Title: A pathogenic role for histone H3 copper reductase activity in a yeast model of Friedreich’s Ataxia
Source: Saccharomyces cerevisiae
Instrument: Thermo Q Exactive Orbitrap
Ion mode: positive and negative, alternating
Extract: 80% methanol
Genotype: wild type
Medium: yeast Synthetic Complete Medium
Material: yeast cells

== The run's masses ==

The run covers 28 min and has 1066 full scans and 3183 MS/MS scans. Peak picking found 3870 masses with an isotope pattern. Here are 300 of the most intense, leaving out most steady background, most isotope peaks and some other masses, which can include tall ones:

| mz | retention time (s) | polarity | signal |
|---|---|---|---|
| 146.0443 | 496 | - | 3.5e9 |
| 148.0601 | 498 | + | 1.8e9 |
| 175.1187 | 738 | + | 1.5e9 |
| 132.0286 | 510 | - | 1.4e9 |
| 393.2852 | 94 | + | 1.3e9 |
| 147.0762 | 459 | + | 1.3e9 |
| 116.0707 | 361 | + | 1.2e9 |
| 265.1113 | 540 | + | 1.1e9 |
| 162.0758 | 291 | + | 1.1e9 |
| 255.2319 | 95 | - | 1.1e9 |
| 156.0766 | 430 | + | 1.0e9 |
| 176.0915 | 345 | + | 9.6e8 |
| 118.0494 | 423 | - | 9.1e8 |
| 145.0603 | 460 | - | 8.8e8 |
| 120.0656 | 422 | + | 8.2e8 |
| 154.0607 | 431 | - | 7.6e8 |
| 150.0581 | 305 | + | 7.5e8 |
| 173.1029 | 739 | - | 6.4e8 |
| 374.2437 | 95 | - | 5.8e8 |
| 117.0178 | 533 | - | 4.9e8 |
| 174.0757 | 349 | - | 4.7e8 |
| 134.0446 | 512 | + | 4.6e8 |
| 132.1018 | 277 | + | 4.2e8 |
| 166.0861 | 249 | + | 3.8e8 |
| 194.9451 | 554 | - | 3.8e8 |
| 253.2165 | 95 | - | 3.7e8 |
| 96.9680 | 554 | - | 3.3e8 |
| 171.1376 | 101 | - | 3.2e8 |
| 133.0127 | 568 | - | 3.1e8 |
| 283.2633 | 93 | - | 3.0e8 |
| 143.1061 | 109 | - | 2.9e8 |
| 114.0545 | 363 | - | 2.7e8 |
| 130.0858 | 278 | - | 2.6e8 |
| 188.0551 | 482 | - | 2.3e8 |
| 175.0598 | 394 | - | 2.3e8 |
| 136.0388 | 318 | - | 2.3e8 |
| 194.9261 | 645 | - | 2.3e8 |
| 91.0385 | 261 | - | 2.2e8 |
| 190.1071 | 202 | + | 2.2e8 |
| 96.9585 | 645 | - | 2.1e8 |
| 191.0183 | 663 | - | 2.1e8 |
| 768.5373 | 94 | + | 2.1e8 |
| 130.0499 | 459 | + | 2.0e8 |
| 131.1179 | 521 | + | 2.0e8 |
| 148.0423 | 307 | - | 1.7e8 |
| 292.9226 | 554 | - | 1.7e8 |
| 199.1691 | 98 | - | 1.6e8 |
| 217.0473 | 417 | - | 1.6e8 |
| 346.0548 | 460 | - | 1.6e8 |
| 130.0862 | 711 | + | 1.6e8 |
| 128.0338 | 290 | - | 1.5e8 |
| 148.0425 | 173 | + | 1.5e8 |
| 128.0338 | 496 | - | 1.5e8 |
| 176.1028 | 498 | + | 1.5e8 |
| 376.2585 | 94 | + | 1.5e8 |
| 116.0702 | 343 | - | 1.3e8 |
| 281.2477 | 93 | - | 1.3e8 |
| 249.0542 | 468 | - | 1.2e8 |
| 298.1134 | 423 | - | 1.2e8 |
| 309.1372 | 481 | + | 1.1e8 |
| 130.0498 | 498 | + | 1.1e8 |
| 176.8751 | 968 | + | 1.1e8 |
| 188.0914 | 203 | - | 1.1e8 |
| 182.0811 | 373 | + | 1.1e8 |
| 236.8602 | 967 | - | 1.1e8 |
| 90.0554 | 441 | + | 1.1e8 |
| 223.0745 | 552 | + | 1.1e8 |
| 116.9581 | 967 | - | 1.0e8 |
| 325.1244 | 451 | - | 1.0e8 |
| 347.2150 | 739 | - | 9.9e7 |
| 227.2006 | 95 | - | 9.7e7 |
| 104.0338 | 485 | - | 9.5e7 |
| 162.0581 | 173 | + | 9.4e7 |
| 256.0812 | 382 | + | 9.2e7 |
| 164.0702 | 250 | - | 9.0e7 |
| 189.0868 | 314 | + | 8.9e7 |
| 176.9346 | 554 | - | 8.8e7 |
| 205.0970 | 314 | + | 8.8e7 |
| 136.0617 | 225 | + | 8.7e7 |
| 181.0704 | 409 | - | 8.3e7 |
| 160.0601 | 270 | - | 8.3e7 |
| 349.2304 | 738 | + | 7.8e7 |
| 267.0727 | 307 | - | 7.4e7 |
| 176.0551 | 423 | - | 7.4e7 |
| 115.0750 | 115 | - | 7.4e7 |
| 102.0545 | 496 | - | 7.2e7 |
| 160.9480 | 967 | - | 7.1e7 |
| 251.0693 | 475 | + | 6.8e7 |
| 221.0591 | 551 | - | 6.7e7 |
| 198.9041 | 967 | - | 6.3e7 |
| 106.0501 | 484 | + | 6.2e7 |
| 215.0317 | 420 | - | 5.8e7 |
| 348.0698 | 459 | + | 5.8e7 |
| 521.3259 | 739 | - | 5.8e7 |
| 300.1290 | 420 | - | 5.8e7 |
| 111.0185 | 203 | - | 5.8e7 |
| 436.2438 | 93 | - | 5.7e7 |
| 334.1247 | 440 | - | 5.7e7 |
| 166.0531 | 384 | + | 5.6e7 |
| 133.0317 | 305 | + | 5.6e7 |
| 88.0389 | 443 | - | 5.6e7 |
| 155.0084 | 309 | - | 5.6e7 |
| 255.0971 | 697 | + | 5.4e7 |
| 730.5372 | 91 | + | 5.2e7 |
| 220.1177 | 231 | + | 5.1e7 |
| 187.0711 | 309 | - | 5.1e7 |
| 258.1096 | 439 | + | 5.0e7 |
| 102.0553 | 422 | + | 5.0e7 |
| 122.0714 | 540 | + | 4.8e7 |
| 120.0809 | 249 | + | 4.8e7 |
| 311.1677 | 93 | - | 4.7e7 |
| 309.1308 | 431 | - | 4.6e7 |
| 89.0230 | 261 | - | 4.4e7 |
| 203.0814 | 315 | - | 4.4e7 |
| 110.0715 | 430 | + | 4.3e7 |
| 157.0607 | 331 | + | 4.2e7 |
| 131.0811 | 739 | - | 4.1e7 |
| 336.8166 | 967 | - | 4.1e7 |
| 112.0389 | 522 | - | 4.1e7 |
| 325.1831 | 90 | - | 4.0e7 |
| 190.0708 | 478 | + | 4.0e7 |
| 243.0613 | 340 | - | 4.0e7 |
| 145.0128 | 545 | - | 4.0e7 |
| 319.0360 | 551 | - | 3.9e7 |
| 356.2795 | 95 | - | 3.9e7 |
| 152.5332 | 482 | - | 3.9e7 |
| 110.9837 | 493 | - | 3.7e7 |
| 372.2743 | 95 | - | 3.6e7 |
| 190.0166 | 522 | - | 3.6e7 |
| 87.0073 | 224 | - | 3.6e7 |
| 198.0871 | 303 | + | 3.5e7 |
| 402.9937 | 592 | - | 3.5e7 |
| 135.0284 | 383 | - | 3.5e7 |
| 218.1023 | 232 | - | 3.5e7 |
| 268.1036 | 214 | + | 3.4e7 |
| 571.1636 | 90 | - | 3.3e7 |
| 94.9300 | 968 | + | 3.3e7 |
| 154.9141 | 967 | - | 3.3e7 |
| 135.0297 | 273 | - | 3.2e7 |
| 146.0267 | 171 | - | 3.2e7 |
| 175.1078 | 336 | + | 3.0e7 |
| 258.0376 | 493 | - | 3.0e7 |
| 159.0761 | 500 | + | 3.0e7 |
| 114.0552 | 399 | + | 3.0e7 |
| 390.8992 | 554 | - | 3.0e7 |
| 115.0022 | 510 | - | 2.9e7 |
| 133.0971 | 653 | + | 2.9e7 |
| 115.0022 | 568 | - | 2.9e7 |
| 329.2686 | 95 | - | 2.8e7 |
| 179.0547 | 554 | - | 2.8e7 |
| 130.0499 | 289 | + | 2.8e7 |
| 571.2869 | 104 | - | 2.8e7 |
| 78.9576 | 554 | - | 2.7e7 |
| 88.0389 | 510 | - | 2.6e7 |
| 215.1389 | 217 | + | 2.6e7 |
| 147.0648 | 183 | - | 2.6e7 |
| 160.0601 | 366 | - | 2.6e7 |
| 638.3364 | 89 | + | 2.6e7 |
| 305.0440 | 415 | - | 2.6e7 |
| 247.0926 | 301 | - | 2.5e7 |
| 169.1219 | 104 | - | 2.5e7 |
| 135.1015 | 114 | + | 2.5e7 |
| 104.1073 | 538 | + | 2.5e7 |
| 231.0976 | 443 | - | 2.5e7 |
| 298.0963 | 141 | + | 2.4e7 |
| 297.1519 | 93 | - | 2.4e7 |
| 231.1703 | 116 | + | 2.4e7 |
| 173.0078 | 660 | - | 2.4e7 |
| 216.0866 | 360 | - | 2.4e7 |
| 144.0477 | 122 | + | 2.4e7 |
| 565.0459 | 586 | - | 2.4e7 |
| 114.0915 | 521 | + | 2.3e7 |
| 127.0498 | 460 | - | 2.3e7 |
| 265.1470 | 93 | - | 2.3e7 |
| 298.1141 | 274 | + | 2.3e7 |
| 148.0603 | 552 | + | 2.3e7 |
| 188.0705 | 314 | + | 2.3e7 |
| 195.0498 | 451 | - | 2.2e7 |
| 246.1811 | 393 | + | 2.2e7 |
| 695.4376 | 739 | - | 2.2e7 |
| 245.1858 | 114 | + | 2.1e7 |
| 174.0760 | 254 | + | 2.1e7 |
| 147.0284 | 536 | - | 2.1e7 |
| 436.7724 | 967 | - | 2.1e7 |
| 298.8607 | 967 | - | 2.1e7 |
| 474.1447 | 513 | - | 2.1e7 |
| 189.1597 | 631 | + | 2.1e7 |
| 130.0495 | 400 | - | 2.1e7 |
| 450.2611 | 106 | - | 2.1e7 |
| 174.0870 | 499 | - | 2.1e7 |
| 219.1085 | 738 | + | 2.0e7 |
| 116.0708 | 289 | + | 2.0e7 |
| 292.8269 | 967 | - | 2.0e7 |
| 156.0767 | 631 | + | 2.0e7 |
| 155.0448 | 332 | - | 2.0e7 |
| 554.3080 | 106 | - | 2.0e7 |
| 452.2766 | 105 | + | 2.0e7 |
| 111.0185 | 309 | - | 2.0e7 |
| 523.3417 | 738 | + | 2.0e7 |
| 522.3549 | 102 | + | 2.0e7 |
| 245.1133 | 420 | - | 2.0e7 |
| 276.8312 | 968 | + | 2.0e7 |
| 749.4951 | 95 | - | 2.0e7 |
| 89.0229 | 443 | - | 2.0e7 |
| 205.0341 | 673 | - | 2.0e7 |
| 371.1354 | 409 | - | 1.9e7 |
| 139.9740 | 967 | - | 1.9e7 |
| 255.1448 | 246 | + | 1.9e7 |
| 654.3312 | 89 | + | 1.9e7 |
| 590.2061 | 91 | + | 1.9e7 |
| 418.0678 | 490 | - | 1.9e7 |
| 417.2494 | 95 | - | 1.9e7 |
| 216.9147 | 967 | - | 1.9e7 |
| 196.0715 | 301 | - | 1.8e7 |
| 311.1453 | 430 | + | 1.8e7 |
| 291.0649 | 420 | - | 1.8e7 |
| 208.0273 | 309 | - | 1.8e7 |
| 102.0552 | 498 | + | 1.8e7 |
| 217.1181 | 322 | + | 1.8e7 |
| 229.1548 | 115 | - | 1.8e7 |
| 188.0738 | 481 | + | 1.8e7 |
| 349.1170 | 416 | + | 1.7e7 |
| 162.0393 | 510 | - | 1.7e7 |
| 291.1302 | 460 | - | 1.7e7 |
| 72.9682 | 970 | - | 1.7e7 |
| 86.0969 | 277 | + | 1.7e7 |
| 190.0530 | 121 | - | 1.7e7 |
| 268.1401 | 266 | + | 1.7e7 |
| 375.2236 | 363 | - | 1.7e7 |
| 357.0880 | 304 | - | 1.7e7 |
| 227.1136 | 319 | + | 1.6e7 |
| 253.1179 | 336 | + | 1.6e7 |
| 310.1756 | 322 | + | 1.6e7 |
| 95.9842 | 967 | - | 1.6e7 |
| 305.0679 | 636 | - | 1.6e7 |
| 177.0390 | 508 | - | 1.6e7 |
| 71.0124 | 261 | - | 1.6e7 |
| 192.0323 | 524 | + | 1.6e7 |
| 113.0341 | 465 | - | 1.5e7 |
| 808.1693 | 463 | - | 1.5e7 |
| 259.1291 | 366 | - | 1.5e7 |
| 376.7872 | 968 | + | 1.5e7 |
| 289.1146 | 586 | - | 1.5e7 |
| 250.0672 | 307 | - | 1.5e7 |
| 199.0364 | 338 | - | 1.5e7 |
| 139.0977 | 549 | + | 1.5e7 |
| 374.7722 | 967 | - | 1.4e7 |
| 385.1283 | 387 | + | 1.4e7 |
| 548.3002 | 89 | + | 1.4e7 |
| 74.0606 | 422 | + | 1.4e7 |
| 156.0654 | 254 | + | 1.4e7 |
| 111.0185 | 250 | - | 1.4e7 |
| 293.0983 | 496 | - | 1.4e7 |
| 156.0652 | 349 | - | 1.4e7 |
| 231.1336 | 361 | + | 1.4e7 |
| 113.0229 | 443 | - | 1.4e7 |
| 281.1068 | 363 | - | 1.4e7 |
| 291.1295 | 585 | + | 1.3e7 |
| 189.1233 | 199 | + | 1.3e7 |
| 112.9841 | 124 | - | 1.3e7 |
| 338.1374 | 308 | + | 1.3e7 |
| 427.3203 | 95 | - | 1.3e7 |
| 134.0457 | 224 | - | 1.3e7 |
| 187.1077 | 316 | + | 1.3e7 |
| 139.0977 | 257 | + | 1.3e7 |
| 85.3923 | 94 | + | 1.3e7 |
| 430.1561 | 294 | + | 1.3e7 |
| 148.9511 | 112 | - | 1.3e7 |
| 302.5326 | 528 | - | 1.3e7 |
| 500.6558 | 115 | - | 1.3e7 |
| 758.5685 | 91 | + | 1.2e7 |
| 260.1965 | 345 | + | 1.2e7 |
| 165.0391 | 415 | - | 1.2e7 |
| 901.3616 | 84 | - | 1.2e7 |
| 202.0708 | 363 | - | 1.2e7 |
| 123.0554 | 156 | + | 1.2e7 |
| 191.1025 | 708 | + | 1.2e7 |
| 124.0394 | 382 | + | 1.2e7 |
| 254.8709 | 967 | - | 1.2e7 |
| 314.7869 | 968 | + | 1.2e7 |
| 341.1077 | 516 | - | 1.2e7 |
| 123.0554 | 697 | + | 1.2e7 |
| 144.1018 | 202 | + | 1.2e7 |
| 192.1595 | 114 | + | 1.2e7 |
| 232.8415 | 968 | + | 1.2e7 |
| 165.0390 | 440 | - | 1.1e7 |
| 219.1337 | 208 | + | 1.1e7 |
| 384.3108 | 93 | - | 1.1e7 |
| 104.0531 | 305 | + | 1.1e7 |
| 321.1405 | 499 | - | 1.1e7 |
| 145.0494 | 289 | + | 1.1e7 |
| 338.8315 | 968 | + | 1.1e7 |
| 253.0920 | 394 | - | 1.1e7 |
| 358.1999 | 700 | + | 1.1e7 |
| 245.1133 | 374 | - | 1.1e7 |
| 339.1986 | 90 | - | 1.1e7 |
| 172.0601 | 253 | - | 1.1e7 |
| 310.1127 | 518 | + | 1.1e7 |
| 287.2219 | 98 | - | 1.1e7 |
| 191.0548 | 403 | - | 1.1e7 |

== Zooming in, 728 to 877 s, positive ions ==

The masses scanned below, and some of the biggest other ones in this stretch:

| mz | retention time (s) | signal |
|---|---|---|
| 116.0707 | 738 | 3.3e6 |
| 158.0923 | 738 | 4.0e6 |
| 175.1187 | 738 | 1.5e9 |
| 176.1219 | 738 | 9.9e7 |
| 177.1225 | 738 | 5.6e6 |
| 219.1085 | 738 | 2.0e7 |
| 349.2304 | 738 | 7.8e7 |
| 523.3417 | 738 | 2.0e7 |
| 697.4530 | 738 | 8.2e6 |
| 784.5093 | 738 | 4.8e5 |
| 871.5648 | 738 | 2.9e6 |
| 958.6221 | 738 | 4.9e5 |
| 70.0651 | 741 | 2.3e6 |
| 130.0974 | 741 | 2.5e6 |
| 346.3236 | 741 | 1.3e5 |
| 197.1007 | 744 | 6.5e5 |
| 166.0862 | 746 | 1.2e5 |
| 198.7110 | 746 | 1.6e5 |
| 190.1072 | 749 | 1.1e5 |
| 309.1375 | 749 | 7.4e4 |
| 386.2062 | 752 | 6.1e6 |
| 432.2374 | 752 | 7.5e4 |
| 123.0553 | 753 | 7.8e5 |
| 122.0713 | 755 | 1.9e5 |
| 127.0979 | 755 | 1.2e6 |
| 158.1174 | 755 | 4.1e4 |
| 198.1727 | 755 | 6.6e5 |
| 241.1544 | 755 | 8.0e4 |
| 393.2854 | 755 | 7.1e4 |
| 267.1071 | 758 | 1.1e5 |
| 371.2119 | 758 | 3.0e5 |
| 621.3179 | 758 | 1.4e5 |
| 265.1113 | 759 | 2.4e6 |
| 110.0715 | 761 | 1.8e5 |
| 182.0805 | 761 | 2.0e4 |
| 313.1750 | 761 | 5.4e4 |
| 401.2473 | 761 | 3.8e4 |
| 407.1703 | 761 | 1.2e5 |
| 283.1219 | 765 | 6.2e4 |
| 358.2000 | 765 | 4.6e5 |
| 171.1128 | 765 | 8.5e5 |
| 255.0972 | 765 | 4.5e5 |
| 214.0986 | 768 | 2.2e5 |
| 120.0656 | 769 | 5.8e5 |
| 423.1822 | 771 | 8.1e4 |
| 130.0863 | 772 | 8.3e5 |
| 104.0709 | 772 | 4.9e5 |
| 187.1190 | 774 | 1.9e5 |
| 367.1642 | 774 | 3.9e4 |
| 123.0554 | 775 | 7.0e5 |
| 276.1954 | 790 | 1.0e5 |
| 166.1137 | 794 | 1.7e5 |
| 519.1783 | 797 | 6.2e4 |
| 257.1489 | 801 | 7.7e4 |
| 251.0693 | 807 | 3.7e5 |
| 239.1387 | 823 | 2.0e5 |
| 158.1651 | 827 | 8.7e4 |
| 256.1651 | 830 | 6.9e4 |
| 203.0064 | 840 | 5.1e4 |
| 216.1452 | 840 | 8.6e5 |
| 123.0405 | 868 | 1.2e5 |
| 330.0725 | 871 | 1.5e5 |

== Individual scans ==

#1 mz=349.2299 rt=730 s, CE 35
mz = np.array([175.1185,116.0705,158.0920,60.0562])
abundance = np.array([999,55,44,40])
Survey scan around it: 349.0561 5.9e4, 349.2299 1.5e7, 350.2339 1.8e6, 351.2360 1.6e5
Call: The ion is C12H29N8O4+. Confidence 0.99.
Annotated peaks: 116.0705: C5H10NO2+; 158.0920: C6H12N3O2+; 175.1185: C6H15N4O2+

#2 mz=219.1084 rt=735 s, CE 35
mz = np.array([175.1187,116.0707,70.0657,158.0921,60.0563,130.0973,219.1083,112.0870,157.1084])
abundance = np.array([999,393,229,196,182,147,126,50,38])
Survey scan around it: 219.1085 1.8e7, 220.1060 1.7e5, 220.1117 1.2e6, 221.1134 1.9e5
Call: Likely formula C7H14N4O4 ([M+H]+, ion C7H15N4O4+). Confidence 0.99. Likely class: Carboxylic acids and derivatives.
Chance of each structure for C7H14N4O4 [M+H]+: 2-(carboxyamino)-5-(diaminomethylideneamino)pentanoic acid, NC(N)=NCCCC(NC(=O)O)C(=O)O (in silico): 0.09; N=C(NCCCC(N)C(=O)O)NC(=O)O (in silico): 0.07; N=C(N)N(CCCC(N)C(=O)O)C(=O)O (in silico): 0.03; not listed: 0.81
Annotated peaks: 70.0657: C4H8N+; 112.0870: C5H10N3+; 116.0707: C5H10NO2+; 130.0973: C5H12N3O+ loss of C2H3NO3; 158.0921: C6H12N3O2+ loss of CH3NO2; 175.1187: C6H15N4O2+ loss of CO2; 219.1083: C7H15N4O4+ precursor

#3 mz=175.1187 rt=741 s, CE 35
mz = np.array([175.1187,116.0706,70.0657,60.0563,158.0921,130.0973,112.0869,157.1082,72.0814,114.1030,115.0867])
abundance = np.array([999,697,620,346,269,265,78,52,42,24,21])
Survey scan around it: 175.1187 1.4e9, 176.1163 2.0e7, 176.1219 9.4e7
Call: Putatively Arginine (C6H14N4O2, [M+H]+): N=C(N)NCCCC(N)C(=O)O Isomers are not excluded.
Annotated peaks: 70.0657: C4H8N+; 72.0814: C4H10N+; 112.0869: C5H10N3+ loss of CH5NO2; 114.1030: C5H12N3+ loss of CH3NO2; 115.0867: C5H11N2O+ loss of CH4N2O; 116.0706: C5H10NO2+ from *CCCC(N)C(=O)O; 130.0973: C5H12N3O+ loss of CH3NO; 157.1082: C6H13N4O+ loss of H2O; 158.0921: C6H12N3O2+ loss of NH3; 175.1187: C6H15N4O2+ precursor

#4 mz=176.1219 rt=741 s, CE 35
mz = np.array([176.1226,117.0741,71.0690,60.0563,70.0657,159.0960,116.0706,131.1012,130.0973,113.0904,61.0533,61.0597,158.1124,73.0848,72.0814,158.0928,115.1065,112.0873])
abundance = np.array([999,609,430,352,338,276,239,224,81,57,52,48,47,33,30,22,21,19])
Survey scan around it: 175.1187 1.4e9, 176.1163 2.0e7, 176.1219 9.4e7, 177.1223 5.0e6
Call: The ion is C6H15N4O2+. The selected precursor is its M+1 isotope peak.

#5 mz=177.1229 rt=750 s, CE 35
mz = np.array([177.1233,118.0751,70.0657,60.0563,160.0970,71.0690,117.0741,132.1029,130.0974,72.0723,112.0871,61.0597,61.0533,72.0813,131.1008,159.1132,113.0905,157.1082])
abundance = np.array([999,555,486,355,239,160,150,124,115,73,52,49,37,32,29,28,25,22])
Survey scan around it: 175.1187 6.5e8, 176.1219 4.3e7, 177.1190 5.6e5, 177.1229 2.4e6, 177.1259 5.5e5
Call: Neutral losses: NH3 to 160.0970. By mass alone: 132.1029 C6H14NO2+, 72.0813 C4H10N+, 70.0657 C4H8N+. Often a marker: 70.0657 (proline immonium); isomers are possible. No formula scored well. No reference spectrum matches.

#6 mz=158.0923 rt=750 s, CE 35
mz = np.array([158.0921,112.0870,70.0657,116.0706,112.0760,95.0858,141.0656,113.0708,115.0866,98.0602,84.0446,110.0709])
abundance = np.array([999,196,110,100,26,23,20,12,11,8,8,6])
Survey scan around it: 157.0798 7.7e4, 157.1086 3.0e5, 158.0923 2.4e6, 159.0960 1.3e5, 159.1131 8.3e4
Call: Elutes with scan 3, and the two masses fit one molecule, C6H14N4O2, as [M+H]+ there and [M+H-NH3]+ here. So this ion is probably C6H12N3O2+.
Annotated peaks: 70.0657: C4H8N+ loss of C2H4N2O2; 84.0446: C4H6NO+ loss of C2H6N2O; 98.0602: C5H8NO+ loss of CH4N2O; 112.0870: C5H10N3+ loss of CH2O2; 113.0708: C5H9N2O+ loss of CH3NO; 115.0866: C5H11N2O+ loss of HNCO; 116.0706: C5H10NO2+ loss of CH2N2; 141.0656: C6H9N2O2+ loss of NH3; 158.0921: C6H12N3O2+ precursor

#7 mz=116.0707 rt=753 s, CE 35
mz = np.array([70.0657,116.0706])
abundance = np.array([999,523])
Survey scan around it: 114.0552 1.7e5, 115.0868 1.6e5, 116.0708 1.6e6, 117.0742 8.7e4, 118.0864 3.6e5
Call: Comes out with scan 3, whose fragments include this mass, so it may be a piece broken off in the ion source. Without that clue: [M+H]+ of C5H9NO2; probably Proline, O=C(O)C1CCCN1 or a near isomer. Confidence 0.71. Likely class: Carboxylic acids and derivatives.
Chance of each structure for C5H9NO2 [M+H]+: Proline, O=C(O)C1CCCN1: 0.24; not listed: 0.76
Annotated peaks: 70.0657: C4H8N+ loss of CH2O2; 116.0706: C5H10NO2+ precursor

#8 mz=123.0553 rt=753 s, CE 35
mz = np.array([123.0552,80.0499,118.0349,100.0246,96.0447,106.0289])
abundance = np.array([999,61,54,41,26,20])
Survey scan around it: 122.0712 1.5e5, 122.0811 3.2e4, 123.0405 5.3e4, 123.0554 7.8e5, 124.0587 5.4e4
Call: [M+H]+ of C6H6N2O; a weak lead is Nicotinamide, NC(=O)c1cccnc1 or something close to it. Confidence 0.62.
Chance of each structure for C6H6N2O [M+H]+: Nicotinamide, NC(=O)c1cccnc1: 0.45; Isonicotinamide, NC(=O)c1ccncc1: 0.04; not listed: 0.51
Annotated peaks: 80.0499: C5H6N+ loss of HNCO; 96.0447: C5H6NO+ loss of HCN; 106.0289: C6H4NO+ loss of NH3; 123.0552: C6H7N2O+ precursor

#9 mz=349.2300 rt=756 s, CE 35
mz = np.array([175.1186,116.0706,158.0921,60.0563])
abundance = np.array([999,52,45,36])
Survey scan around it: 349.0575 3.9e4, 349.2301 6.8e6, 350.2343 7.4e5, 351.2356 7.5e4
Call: This mass peaks at the same time as that of scan 3, and the two masses fit one molecule, C6H14N4O2, as [M+H]+ there and [2M+H]+ here. So this ion is probably C12H29N8O4+.
Annotated peaks: 116.0706: C5H10NO2+; 158.0921: C6H12N3O2+; 175.1186: C6H15N4O2+

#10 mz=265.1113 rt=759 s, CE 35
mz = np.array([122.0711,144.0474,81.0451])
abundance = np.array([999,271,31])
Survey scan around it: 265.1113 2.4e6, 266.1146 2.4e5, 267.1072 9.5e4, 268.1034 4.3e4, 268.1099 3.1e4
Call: The ion is C12H17N4OS+. Confidence 1.00. Likely class: Diazines.
Annotated peaks: 122.0711: C6H8N3+; 144.0474: C6H10NOS+

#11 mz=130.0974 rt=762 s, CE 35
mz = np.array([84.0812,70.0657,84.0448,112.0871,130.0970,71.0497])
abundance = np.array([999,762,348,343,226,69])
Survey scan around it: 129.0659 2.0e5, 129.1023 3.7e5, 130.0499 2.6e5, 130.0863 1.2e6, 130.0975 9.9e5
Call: This mass peaks at the same time as that of scan 3, whose fragments include this mass, so it may be a piece broken off in the ion source. From this scan alone: The ion is C5H12N3O+. Confidence 1.00. The spectrum may be mixed.
Chance of each structure for C5H11N3O [M+H]+: 4-guanidinobutanal, N=C(N)NCCCC=O: 0.18; 2-hydroxypyrrolidine-1-carboximidamide, N=C(N)N1CCCC1O: 0.04; not listed: 0.78
Annotated peaks: 70.0657: C4H8N+ loss of CH4N2O; 71.0497: C4H7O+ loss of CH5N3; 84.0448: C4H6NO+ loss of CH6N2; 112.0871: C5H10N3+ loss of H2O; 130.0970: C5H12N3O+ precursor

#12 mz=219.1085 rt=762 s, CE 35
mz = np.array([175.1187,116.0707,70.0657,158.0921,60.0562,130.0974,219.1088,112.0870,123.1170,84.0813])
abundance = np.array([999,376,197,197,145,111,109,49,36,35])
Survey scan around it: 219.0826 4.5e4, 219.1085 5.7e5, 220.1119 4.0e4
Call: Likely formula C7H14N4O4 ([M+H]+, ion C7H15N4O4+). Confidence 0.98.
Chance of each structure for C7H14N4O4 [M+H]+: 2-(carboxyamino)-5-(diaminomethylideneamino)pentanoic acid, NC(N)=NCCCC(NC(=O)O)C(=O)O (in silico): 0.09; N=C(NCCCC(N)C(=O)O)NC(=O)O (in silico): 0.07; N=C(N)N(CCCC(N)C(=O)O)C(=O)O (in silico): 0.03; not listed: 0.81
Annotated peaks: 70.0657: C4H8N+; 112.0870: C5H10N3+; 116.0707: C5H10NO2+; 130.0974: C5H12N3O+ loss of C2H3NO3; 158.0921: C6H12N3O2+ loss of CH3NO2; 175.1187: C6H15N4O2+ loss of CO2; 219.1088: C7H15N4O4+ precursor

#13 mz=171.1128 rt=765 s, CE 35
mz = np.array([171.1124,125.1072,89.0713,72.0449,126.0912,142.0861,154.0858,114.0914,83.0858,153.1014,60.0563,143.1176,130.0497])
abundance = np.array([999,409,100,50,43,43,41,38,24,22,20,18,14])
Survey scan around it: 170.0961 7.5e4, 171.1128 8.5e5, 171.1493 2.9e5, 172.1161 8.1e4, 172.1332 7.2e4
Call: The ion is C8H15N2O2+. Confidence 0.99.
Annotated peaks: 72.0449: C3H6NO+ loss of C5H9NO; 83.0858: C6H11+ loss of C2H4N2O2; 89.0713: C3H9N2O+ loss of C5H6O; 114.0914: C6H12NO+ loss of C2H3NO; 125.1072: C7H13N2+ loss of CH2O2; 126.0912: C7H12NO+ loss of CH3NO; 142.0861: C7H12NO2+ loss of CH3N; 143.1176: C7H15N2O+ loss of CO; 153.1014: C8H13N2O+ loss of H2O; 154.0858: C8H12NO2+ loss of NH3; 171.1124: C8H15N2O2+ precursor

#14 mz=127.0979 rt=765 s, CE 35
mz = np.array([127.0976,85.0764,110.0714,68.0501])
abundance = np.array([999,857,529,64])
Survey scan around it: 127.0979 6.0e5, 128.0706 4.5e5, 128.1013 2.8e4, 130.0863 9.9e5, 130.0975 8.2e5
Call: Likely formula C5H10N4 ([M+H]+, ion C5H11N4+). Confidence 0.87.
Chance of each structure for C5H10N4 [M+H]+: 2-(3-cyanopropyl)guanidine, N#CCCCN=C(N)N: 0.49; 5,6-dihydro-1H-pyridazine-2-carboximidamide, N=C(N)N1C=CCCN1: 0.04; not listed: 0.47
Annotated peaks: 68.0501: C4H6N+ loss of CH5N3; 85.0764: C4H9N2+ loss of CH2N2; 110.0714: C5H8N3+ loss of NH3; 127.0976: C5H11N4+ precursor

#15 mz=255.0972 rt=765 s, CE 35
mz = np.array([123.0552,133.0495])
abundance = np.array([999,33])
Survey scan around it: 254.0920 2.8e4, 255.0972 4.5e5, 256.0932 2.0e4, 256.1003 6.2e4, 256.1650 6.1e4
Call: Putatively Nicotinamide riboside (C11H15N2O5, [M]+): NC(=O)c1ccc[n+](C2OC(CO)C(O)C2O)c1 Stereochemistry is not determined.
Annotated peaks: 123.0552: C6H7N2O+; 133.0495: C5H9O4+ from *C1OC(CO)C(O)C1O

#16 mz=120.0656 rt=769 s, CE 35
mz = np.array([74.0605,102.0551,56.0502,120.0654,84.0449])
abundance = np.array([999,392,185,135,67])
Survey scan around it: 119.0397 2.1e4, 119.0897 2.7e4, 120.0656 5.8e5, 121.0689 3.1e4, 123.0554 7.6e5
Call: Likely formula C4H9NO3 ([M+H]+, ion C4H10NO3+). Confidence 1.00.
Annotated peaks: 56.0502: C3H6N+ loss of CH2O2 + H2O; 74.0605: C3H8NO+ loss of CH2O2; 84.0449: C4H6NO+ loss of 2 H2O; 102.0551: C4H8NO2+ loss of H2O; 120.0654: C4H10NO3+ precursor

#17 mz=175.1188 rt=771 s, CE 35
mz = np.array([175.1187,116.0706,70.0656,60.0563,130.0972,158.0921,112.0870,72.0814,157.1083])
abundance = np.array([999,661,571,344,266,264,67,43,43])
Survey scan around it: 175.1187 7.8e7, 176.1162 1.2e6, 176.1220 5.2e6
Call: Arginine, C6H14N4O2, [M+H]+, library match (level 2). SMILES N=C(N)NCCCC(N)C(=O)O.
Annotated peaks: 70.0656: C4H8N+; 72.0814: C4H10N+; 112.0870: C5H10N3+ loss of CH5NO2; 116.0706: C5H10NO2+ from *CCCC(N)C(=O)O; 130.0972: C5H12N3O+ loss of CH3NO; 157.1083: C6H13N4O+ loss of H2O; 158.0921: C6H12N3O2+ loss of NH3; 175.1187: C6H15N4O2+ precursor

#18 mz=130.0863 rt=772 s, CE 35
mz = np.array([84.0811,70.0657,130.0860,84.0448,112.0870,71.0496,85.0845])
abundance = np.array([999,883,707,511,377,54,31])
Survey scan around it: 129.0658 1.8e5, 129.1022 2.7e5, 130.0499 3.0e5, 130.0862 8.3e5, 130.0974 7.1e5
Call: Likely formula C6H11NO2 ([M+H]+, ion C6H12NO2+). Confidence 0.92.
Chance of each structure for C6H11NO2 [M+H]+: Pipecolic acid, O=C(O)C1CCCCN1: 0.29; not listed: 0.71
Annotated peaks: 70.0657: C4H8N+ loss of C2H4O2; 71.0496: C4H7O+ loss of C2H5NO; 84.0448: C4H6NO+ loss of C2H6O; 84.0811: C5H10N+ loss of CH2O2; 130.0860: C6H12NO2+ precursor

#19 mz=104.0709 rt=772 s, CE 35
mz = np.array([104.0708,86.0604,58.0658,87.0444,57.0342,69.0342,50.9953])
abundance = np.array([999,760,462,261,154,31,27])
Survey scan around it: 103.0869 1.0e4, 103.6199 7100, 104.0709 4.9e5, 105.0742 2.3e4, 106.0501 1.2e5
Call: [M+H]+ of C4H9NO2; best candidate, uncertain: 3-aminoisobutanoic acid, CC(CN)C(=O)O. Confidence 0.67.
Chance of each structure for C4H9NO2 [M+H]+: 3-aminoisobutanoic acid, CC(CN)C(=O)O: 0.67; not listed: 0.33
Annotated peaks: 57.0342: C3H5O+ loss of CH5NO; 58.0658: C3H8N+ loss of CH2O2; 69.0342: C4H5O+ loss of H2O + NH3; 86.0604: C4H8NO+ loss of H2O; 87.0444: C4H7O2+ loss of NH3; 104.0708: C4H10NO2+ precursor

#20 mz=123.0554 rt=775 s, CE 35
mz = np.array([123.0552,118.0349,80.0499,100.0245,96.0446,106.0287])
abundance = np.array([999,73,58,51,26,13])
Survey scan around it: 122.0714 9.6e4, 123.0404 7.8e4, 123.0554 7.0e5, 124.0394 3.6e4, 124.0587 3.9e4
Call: Ion formula probably C6H7N2O+.

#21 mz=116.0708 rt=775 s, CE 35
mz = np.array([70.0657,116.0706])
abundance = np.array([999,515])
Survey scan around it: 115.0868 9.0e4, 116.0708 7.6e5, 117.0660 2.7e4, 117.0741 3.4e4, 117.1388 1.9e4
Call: This mass peaks at the same time as that of scan 3, whose fragments include this mass, so it may be a piece broken off in the ion source. From this scan alone: The ion is C5H10NO2+. Possibly formed in the source. Confidence 1.00.
Annotated peaks: 70.0657: C4H8N+ loss of CH2O2; 116.0706: C5H10NO2+ precursor

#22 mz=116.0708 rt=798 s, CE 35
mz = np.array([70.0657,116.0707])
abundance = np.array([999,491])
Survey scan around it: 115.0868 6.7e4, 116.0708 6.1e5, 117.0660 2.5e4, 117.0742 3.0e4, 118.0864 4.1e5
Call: This mass peaks at the same time as that of scan 3, whose fragments include this mass, so it may be a piece formed before the scan. From this scan alone: The ion is C5H10NO2+. Another ion of the same compound would help confirm this. Confidence 0.95.
Annotated peaks: 70.0657: C4H8N+ loss of CH2O2; 116.0707: C5H10NO2+ precursor

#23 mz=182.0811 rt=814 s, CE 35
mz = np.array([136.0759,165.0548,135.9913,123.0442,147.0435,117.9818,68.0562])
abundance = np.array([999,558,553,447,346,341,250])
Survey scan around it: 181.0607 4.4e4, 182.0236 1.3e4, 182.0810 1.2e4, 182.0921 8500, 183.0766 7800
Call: [M+H]+ of C9H11NO3; a weak lead is Tyrosine, NC(Cc1ccc(O)cc1)C(=O)O or something close to it. Confidence 0.63. Likely class: Carboxylic acids and derivatives. The spectrum may be mixed.
Chance of each structure for C9H11NO3 [M+H]+: Tyrosine, NC(Cc1ccc(O)cc1)C(=O)O: 0.36; 2-[(2-hydroxyphenyl)methylamino]acetic acid, O=C(O)CNCc1ccccc1O: 0.04; not listed: 0.60
Annotated peaks: 123.0442: C7H7O2+ loss of C2H5NO; 136.0759: C8H10NO+ loss of CH2O2; 147.0435: C9H7O2+ loss of H2O + NH3; 165.0548: C9H9O3+ loss of NH3

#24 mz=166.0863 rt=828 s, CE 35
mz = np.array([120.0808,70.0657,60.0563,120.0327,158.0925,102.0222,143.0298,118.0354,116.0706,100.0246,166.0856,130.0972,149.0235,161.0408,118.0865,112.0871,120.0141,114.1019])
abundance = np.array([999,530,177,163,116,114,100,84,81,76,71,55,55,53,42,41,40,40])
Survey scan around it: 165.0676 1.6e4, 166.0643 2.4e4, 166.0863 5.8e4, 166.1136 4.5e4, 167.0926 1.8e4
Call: Likely formula C9H11NO2 ([M+H]+, ion C9H12NO2+). Confidence 0.80. The spectrum may be mixed.
Annotated peaks: 70.0657: C4H8N+ loss of C5H4O2; 116.0706: C5H10NO2+ loss of C4H2; 120.0808: C8H10N+ loss of CH2O2; 166.0856: C9H12NO2+ precursor

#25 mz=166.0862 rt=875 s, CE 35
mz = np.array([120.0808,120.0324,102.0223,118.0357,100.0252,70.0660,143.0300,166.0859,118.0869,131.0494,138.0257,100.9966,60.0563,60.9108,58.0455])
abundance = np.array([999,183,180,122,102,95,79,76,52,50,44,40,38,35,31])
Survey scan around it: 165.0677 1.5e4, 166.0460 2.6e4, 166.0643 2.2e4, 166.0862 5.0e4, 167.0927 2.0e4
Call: Likely formula C9H11NO2 ([M+H]+, ion C9H12NO2+). Confidence 0.89. The spectrum may be mixed.
Chance of each structure for C9H11NO2 [M+H]+: Phenylalanine, NC(Cc1ccccc1)C(=O)O: 0.15; not listed: 0.85
Annotated peaks: 70.0660: C4H8N+ loss of C5H4O2; 120.0808: C8H10N+ loss of CH2O2; 131.0494: C9H7O+ loss of H2O + NH3; 166.0859: C9H12NO2+ precursor

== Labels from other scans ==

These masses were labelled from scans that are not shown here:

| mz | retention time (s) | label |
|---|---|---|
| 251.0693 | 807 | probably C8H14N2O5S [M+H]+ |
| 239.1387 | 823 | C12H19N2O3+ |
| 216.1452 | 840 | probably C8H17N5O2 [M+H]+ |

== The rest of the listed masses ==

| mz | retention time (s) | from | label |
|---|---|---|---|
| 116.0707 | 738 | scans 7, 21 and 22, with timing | likely Proline or an isomer, C5H9NO2 [M+H]+, though it may just be an in-source fragment of the molecule that gives 175.1187 (putatively Arginine) |
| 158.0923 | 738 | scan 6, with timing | probably [M+H-NH3]+ of the molecule that gives 175.1187 (putatively Arginine) |
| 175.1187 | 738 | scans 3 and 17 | putatively Arginine, C6H14N4O2 [M+H]+ |
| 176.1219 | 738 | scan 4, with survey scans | probably an isotope peak of 175.1187 |
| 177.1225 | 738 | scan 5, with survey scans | probably an isotope peak of 175.1187 |
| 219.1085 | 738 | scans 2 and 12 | probably C7H14N4O4 [M+H]+ |
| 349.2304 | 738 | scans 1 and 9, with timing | probably [2M+H]+ of the molecule that gives 175.1187 (putatively Arginine) |
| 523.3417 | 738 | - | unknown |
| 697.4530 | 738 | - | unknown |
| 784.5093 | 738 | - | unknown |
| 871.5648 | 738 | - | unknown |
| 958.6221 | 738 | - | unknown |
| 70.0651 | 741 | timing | probably an in-source fragment of the molecule that gives 175.1187 (putatively Arginine) |
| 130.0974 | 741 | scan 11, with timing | C5H12N3O+, probably an in-source fragment of the molecule that gives 175.1187 (putatively Arginine) |
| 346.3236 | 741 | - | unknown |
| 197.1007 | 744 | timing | probably [M+Na]+ of the molecule that gives 175.1187 (putatively Arginine) |
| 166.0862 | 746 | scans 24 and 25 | probably C9H11NO2 [M+H]+ (the spectrum may be mixed) |
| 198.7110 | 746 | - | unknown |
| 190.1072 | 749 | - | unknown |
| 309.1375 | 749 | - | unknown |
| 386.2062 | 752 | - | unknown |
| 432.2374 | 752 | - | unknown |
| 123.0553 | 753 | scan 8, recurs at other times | tentatively Nicotinamide or an isomer, C6H6N2O [M+H]+ (perhaps background, or a peak's tail) |
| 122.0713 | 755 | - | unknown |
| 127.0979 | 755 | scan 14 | probably C5H10N4 [M+H]+ |
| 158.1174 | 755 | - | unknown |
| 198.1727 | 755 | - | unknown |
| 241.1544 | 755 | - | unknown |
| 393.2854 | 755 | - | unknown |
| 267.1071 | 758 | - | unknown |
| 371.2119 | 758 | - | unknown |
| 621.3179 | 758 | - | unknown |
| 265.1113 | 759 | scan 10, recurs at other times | C12H17N4OS+ (perhaps background, or a peak's tail) |
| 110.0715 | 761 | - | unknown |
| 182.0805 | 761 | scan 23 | tentatively Tyrosine or an isomer, C9H11NO3 [M+H]+ (the spectrum may be mixed) |
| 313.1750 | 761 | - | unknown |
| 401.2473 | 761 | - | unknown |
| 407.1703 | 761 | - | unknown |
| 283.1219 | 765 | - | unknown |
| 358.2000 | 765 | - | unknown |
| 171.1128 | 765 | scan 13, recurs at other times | C8H15N2O2+ (perhaps background, or a peak's tail) |
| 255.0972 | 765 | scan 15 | putatively Nicotinamide riboside, C11H15N2O5 [M]+ |
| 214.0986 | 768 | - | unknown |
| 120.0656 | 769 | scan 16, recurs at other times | probably C4H9NO3 [M+H]+ (perhaps background, or a peak's tail) |
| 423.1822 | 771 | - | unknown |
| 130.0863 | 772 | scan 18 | probably C6H11NO2 [M+H]+ |
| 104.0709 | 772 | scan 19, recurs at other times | tentatively 3-aminoisobutanoic acid, C4H9NO2 [M+H]+ (perhaps background, or a peak's tail) |
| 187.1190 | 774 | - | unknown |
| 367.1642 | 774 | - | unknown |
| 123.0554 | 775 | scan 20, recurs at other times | tentatively C6H7N2O+ (perhaps background, or a peak's tail) |
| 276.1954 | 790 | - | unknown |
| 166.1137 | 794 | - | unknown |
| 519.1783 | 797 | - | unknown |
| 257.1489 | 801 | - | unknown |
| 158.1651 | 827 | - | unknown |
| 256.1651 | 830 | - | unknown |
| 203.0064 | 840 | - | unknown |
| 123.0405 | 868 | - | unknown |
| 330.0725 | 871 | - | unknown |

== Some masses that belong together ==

- At 738 s, 6 masses probably come from one molecule, putatively Arginine (C6H14N4O2): 175.1187 [M+H]+, 197.1007 [M+Na]+, 349.2304 [2M+H]+, 158.0923 [M+H-NH3]+, 70.0651 fragment and 130.0974 fragment.